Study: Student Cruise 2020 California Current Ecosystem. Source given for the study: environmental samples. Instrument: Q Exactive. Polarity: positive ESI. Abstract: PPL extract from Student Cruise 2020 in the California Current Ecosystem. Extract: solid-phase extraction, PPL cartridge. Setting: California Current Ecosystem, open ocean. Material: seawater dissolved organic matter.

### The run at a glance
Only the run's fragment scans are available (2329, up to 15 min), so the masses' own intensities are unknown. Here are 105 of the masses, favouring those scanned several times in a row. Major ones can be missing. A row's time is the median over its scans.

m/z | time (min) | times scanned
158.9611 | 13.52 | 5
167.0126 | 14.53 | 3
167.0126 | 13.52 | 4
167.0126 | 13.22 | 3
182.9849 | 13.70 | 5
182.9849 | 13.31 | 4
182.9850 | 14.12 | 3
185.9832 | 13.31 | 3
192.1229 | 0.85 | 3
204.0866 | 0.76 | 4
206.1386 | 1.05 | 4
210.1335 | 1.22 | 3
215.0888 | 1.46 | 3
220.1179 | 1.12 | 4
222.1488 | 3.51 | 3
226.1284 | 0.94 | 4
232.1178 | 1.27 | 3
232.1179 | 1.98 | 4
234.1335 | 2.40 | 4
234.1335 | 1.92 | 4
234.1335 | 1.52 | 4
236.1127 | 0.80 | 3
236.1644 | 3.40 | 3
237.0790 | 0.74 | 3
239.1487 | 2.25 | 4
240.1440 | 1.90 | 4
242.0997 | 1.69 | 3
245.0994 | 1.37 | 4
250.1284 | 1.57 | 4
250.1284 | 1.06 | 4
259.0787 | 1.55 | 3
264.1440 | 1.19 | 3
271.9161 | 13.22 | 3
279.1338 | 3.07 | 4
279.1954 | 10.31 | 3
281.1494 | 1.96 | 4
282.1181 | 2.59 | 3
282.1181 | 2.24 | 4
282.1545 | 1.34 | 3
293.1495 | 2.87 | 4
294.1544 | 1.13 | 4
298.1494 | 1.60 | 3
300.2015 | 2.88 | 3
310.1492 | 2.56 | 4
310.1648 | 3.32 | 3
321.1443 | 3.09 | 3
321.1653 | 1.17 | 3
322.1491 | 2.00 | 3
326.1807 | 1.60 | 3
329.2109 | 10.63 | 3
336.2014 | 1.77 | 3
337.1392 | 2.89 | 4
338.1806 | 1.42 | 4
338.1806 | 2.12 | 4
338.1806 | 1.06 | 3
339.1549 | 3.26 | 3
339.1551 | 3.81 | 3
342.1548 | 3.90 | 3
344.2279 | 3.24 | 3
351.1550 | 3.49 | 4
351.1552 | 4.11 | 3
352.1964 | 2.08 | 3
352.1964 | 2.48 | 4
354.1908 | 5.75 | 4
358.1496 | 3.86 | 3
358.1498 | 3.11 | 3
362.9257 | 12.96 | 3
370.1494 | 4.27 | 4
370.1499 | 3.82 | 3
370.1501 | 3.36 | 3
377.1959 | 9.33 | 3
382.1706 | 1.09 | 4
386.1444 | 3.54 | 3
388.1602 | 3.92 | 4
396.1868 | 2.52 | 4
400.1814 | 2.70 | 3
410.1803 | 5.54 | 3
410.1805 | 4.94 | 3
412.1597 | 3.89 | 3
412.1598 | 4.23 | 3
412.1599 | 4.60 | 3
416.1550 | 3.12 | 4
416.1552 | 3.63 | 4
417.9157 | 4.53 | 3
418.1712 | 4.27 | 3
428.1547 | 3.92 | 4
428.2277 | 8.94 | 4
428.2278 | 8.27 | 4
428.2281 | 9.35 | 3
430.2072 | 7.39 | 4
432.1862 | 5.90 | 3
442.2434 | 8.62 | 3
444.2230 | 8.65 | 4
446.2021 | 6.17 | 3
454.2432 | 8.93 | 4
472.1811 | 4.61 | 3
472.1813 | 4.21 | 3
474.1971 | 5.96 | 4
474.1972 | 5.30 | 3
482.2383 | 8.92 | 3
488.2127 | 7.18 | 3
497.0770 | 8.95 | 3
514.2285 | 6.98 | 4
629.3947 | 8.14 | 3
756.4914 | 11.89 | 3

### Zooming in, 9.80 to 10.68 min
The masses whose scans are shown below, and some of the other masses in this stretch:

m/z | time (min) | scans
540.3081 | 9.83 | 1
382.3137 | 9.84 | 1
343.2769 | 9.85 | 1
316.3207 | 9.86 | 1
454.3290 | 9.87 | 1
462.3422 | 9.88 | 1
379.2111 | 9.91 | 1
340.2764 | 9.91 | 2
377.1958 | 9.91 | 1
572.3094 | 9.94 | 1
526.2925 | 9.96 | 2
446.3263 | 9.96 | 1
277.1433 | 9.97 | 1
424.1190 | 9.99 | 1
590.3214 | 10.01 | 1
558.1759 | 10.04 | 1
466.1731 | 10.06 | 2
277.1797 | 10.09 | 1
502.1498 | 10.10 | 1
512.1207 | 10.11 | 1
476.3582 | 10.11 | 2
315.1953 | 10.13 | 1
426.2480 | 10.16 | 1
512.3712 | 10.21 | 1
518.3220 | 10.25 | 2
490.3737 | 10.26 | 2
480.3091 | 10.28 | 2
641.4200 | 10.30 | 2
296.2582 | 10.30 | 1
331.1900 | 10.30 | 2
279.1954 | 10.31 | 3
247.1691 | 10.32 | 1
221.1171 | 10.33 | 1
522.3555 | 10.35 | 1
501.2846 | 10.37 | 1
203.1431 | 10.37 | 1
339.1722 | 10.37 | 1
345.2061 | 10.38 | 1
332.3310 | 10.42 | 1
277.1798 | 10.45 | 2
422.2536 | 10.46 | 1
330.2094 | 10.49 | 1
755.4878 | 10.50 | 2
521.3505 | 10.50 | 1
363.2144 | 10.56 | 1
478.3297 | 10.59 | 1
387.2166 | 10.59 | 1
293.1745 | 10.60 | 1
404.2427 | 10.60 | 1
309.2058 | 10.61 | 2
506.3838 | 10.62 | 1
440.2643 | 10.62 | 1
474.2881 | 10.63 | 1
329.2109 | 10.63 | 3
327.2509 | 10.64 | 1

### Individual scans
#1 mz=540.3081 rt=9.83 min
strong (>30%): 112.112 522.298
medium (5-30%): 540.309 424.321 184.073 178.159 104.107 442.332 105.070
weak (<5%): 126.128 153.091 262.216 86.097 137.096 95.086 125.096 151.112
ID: Low-mass fragments fit 112.112 C7H14N+, 105.070 C8H9+, 104.107 C5H14NO+. Ranked ion formulas (unconfirmed): C29H47ClNO6+ 0.16; C33H43NNaO4+ 0.12. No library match.

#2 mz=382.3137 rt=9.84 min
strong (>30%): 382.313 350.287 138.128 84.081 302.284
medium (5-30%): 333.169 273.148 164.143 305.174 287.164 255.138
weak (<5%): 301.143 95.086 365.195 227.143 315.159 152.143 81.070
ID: Low-mass fragments fit 138.128 C9H16N+, 84.081 C5H10N+. No formula scored well. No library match.

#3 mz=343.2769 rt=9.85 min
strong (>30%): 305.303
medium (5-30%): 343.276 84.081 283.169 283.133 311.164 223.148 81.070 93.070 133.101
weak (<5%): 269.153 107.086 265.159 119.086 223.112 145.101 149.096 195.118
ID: Low-mass fragments fit 133.101 C10H13+, 93.070 C7H9+, 84.081 C5H10N+, 81.070 C6H9+. No formula scored well. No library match.

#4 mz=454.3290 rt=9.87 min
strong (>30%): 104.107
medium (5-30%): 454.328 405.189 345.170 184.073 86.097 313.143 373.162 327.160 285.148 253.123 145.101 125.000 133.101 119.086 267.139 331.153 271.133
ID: Likely the lipid LPC O-14:0 (C22H48NO6P, [M+H]+). A better scan would help confirm this. Confidence 0.74.
Peaks: m/z 86.097 C5H12N+; m/z 104.107 C5H14NO+; m/z 119.086 C9H11+; m/z 125.000 C2H6O4P+; m/z 133.101 C10H13+; m/z 145.101 C11H13+; m/z 184.073 C5H15NO4P+; m/z 454.328 precursor

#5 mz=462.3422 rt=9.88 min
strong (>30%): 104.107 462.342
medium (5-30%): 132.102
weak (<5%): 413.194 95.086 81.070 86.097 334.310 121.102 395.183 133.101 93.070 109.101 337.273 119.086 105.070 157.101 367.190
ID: Tentatively LDGCC 14:0, CCCCCCCCCCCCCC(=O)OCC(O)COC(OCC[N+](C)(C)C)C(=O)[O-] or a related isomer (C24H47NO7, [M+H]+). Confidence 0.64.
Chance of each structure for C24H47NO7 [M+H]+: LDGCC 14:0, CCCCCCCCCCCCCC(=O)OCC(O)COC(OCC[N+](C)(C)C)C(=O)[O-]: 43%; other: 57%
Peaks: m/z 81.070 C6H9+; m/z 86.097 C5H12N+; m/z 95.086 C7H11+; m/z 104.107 C5H14NO+; m/z 132.102 C6H14NO2+; m/z 462.342 precursor

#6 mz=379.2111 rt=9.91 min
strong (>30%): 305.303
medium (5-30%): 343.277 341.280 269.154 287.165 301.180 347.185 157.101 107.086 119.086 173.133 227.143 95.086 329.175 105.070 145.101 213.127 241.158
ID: Tentative composition C21H31O6+. Some main peaks are unassigned, so the spectrum may be mixed.

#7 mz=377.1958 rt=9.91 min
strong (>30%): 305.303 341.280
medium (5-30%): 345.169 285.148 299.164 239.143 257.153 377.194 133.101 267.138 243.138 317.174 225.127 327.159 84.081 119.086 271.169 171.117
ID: Tentative composition C21H29O6+. Some main peaks are unassigned, so the spectrum may be mixed.

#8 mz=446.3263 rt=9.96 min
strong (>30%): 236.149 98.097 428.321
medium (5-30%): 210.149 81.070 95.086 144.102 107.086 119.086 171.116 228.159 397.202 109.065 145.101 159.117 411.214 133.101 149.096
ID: The ion is C27H44NO4+. Confidence 0.99.
Peaks: m/z 81.070 C6H9+; m/z 95.086 C7H11+; m/z 98.097 C6H12N+; m/z 107.086 C8H11+; m/z 109.065 C7H9O+; m/z 119.086 C9H11+; m/z 133.101 C10H13+; m/z 144.102 C7H14NO2+; m/z 145.101 C11H13+; m/z 149.096 C10H13O+; m/z 159.117 C12H15+; m/z 171.116 C13H15+; m/z 210.149 C12H20NO2+; m/z 228.159 C12H22NO3+

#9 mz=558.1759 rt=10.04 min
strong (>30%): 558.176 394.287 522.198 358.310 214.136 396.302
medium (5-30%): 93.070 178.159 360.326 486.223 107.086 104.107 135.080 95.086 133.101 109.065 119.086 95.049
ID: Low-mass fragments fit 135.080 C9H11O+, 133.101 C10H13+, 119.086 C9H11+, 109.065 C7H9O+, 107.086 C8H11+, 104.107 C5H14NO+, 95.086 C7H11+, 95.049 C6H7O+, 93.070 C7H9+. No formula scored well. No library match.

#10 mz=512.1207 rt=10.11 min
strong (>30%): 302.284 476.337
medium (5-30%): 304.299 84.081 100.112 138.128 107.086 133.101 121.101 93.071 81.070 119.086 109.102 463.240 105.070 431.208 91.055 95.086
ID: Low-mass fragments fit 138.128 C9H16N+, 121.101 C9H13+, 119.086 C9H11+, 109.102 C8H13+, 107.086 C8H11+, 105.070 C8H9+, 100.112 C6H14N+, 95.086 C7H11+, 93.071 C7H9+, 91.055 C7H7+, 84.081 C5H10N+, 81.070 C6H9+. No formula scored well. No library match.

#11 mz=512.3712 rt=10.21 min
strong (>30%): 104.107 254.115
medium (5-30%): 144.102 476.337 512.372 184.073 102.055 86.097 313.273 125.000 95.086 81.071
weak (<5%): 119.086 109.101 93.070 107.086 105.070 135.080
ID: C25H55NO7P+; most likely C25H54NO7P as [M+H]+. No structure assigned. Confidence 0.87. Likely class: Glycerophospholipids.
Chance of each structure for C25H54NO7P [M+H]+: 1-O-(2-methoxyhexadecyl)-glycerol-3-phosphocholine, CCCCCCCCCCCCCCC(COCC(O)COP(=O)([O-])OCC[N+](C)(C)C)OC: 23%; other: 77%
Peaks: m/z 81.071 C6H9+; m/z 86.097 C5H12N+; m/z 93.070 C7H9+; m/z 95.086 C7H11+; m/z 102.055 C4H8NO2+; m/z 104.107 C5H14NO+; m/z 105.070 C8H9+; m/z 107.086 C8H11+; m/z 109.101 C8H13+; m/z 119.086 C9H11+; m/z 125.000 C2H6O4P+; m/z 144.102 C7H14NO2+; m/z 184.073 C5H15NO4P+; m/z 254.115 C9H21NO5P+; m/z 512.372 precursor

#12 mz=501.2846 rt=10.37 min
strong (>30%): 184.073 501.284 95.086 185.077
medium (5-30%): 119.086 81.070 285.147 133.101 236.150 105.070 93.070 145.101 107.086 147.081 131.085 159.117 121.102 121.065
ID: Low-mass fragments fit 159.117 C12H15+, 147.081 C10H11O+, 145.101 C11H13+, 133.101 C10H13+, 121.102 C9H13+, 121.065 C8H9O+, 119.086 C9H11+, 107.086 C8H11+, 105.070 C8H9+, 95.086 C7H11+, 93.070 C7H9+, 81.070 C6H9+. No formula scored well. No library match.

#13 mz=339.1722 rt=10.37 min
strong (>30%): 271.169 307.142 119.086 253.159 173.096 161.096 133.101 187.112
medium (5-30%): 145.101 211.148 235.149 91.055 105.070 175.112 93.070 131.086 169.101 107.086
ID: Low-mass fragments fit 173.096 C12H13O+, 161.096 C11H13O+, 145.101 C11H13+, 133.101 C10H13+, 131.086 C10H11+, 119.086 C9H11+, 107.086 C8H11+, 105.070 C8H9+, 93.070 C7H9+, 91.055 C7H7+. No formula scored well. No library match.

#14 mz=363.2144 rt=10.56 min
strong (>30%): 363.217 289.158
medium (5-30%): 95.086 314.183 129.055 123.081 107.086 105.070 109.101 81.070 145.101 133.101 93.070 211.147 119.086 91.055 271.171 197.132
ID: C19H32NaO5+; most likely C19H32O5 as [M+Na]+. No structure assigned. This ion alone may not settle the call. Confidence 0.84.
Peaks: m/z 81.070 C6H9+; m/z 91.055 C7H7+; m/z 93.070 C7H9+; m/z 95.086 C7H11+; m/z 105.070 C8H9+; m/z 107.086 C8H11+; m/z 109.101 C8H13+; m/z 119.086 C9H11+; m/z 123.081 C8H11O+; m/z 129.055 C6H9O3+; m/z 133.101 C10H13+; m/z 145.101 C11H13+; m/z 197.132 C15H17+; m/z 363.217 precursor

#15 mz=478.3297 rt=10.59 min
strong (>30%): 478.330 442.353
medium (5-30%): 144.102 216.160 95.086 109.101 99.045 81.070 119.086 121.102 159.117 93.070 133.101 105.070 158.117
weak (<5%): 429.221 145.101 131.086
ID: Low-mass fragments fit 159.117 C12H15+, 158.117 C8H16NO2+, 144.102 C7H14NO2+, 133.101 C10H13+, 121.102 C9H13+, 119.086 C9H11+, 109.101 C8H13+, 105.070 C8H9+, 99.045 C5H7O2+, 95.086 C7H11+, 93.070 C7H9+, 81.070 C6H9+. No formula scored well. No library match.

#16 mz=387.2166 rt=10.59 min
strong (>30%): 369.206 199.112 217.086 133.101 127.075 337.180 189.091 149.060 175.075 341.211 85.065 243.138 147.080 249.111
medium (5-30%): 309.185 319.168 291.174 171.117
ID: The ion is C23H31O5+. Confidence 1.00.
Peaks: m/z 85.065 C5H9O+; m/z 127.075 C7H11O2+; m/z 133.101 C10H13+; m/z 147.080 C10H11O+; m/z 149.060 C9H9O2+; m/z 171.117 C13H15+; m/z 175.075 C11H11O2+; m/z 189.091 C12H13O2+ (loss of C11H18O3); m/z 199.112 C14H15O+ (loss of C9H16O4); m/z 217.086 C13H13O3+ (loss of C10H18O2); m/z 243.138 C16H19O2+ (loss of C7H12O3); m/z 337.180 C22H25O3+; m/z 341.211 C22H29O3+ (loss of CH2O2)

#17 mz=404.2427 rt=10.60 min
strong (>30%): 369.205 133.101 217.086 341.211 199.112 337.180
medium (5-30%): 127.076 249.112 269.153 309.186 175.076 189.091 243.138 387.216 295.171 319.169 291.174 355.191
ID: C23H34NO5+; most likely C23H30O5 as [M+NH4]+. No structure assigned. Confidence 0.96.
Peaks: m/z 127.076 C7H11O2+; m/z 133.101 C10H13+; m/z 175.076 C11H11O2+; m/z 189.091 C12H13O2+; m/z 199.112 C14H15O+; m/z 217.086 C13H13O3+ (loss of C10H21NO2); m/z 243.138 C16H19O2+ (loss of C7H15NO3); m/z 249.112 C14H17O4+ (loss of C9H17NO); m/z 291.174 C21H23O+; m/z 295.171 C20H23O2+; m/z 309.186 C21H25O2+; m/z 319.169 C22H23O2+; m/z 337.180 C22H25O3+; m/z 355.191 C22H27O4+

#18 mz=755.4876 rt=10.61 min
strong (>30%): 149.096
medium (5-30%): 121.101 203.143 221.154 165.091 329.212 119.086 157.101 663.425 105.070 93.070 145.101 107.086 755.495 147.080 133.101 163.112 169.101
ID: Low-mass fragments fit 163.112 C11H15O+, 157.101 C12H13+, 149.096 C10H13O+, 147.080 C10H11O+, 145.101 C11H13+, 133.101 C10H13+, 121.101 C9H13+, 119.086 C9H11+, 107.086 C8H11+, 105.070 C8H9+, 93.070 C7H9+. No formula scored well. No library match.

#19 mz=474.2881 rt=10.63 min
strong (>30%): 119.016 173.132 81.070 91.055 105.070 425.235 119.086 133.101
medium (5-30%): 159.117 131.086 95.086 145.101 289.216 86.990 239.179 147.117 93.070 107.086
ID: C24H44NO6S+; most likely C24H40O6S as [M+NH4]+. No structure assigned. Confidence 0.84.
Peaks: m/z 81.070 C6H9+; m/z 86.990 C3H3OS+; m/z 91.055 C7H7+; m/z 93.070 C7H9+; m/z 95.086 C7H11+; m/z 105.070 C8H9+; m/z 107.086 C8H11+; m/z 119.016 C4H7O2S+; m/z 119.086 C9H11+; m/z 131.086 C10H11+; m/z 133.101 C10H13+; m/z 145.101 C11H13+; m/z 147.117 C11H15+; m/z 159.117 C12H15+; m/z 173.132 C13H17+; m/z 239.179 C18H23+; m/z 289.216 C19H29O2+

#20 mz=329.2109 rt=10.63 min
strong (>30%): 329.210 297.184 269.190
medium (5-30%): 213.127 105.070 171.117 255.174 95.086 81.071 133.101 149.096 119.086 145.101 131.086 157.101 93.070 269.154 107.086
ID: The ion is C21H29O3+. Confidence 1.00.
Peaks: m/z 81.071 C6H9+; m/z 93.070 C7H9+; m/z 95.086 C7H11+; m/z 105.070 C8H9+; m/z 107.086 C8H11+; m/z 119.086 C9H11+; m/z 131.086 C10H11+ (loss of C11H18O3); m/z 133.101 C10H13+ (loss of C11H16O3); m/z 145.101 C11H13+ (loss of C10H16O3); m/z 149.096 C10H13O+ (loss of C11H16O2); m/z 157.101 C12H13+ (loss of C9H16O3); m/z 171.117 C13H15+ (loss of C8H14O3); m/z 213.127 C15H17O+ (loss of C6H12O2); m/z 255.174 C18H23O+ (loss of C3H6O2); m/z 269.154 C18H21O2+ (loss of C3H8O); m/z 269.190 C19H25O+ (loss of C2H4O2); m/z 329.210 precursor

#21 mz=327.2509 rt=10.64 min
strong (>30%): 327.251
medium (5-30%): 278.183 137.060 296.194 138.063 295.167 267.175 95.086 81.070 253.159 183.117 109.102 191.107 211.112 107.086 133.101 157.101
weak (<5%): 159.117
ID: Tentative composition C17H36NaO4+. This ion alone may not settle the call.

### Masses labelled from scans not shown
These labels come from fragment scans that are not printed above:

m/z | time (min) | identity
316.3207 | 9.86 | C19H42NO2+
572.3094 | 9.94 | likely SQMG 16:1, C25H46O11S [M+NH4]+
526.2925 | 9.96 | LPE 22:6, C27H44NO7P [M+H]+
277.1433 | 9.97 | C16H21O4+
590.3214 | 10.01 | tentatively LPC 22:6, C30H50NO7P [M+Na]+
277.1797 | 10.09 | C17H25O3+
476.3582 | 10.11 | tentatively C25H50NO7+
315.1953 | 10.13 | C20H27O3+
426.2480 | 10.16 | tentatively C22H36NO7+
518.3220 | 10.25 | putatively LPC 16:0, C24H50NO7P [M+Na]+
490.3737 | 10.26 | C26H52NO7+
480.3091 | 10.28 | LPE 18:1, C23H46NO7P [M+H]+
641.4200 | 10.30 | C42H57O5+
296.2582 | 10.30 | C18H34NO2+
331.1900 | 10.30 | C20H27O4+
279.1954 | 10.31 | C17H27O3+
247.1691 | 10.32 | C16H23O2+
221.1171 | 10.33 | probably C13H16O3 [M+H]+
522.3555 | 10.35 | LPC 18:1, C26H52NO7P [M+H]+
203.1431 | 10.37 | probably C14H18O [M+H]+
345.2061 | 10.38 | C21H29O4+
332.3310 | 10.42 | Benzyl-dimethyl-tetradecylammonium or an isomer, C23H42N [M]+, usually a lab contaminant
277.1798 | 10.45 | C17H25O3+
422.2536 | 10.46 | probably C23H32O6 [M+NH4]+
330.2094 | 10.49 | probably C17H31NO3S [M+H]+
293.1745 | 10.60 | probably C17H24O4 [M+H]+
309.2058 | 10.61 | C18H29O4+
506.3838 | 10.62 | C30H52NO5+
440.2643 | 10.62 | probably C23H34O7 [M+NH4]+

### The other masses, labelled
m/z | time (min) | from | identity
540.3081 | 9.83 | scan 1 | unknown
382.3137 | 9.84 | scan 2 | unknown
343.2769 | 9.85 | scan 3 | unknown
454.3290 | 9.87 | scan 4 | likely LPC O-14:0, C22H48NO6P [M+H]+
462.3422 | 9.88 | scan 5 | tentatively LDGCC 14:0 or an isomer, C24H47NO7 [M+H]+
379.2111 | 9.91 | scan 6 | tentatively C21H31O6+ (the spectrum may be mixed)
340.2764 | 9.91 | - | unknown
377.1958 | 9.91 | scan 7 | tentatively C21H29O6+ (the spectrum may be mixed)
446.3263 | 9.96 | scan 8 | C27H44NO4+
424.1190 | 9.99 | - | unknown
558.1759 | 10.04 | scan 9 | unknown
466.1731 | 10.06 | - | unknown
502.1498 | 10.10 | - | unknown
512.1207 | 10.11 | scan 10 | unknown
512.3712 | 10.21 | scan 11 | probably C25H54NO7P [M+H]+
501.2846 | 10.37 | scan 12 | unknown
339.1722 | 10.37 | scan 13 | unknown
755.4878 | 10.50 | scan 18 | unknown
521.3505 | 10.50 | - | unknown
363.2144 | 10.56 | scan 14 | probably C19H32O5 [M+Na]+
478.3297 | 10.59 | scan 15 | unknown
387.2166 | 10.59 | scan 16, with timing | probably [M+H]+ of the molecule that gives 404.2427 (C23H30O5)
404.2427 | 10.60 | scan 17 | probably C23H30O5 [M+NH4]+
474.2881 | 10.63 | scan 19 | probably C24H40O6S [M+NH4]+
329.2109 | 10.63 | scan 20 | C21H29O3+
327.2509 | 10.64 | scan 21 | tentatively C17H36NaO4+

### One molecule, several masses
- At 10.60 min, 2 masses probably come from one molecule, C23H30O5: 404.2427 [M+NH4]+ and 387.2166 [M+H]+.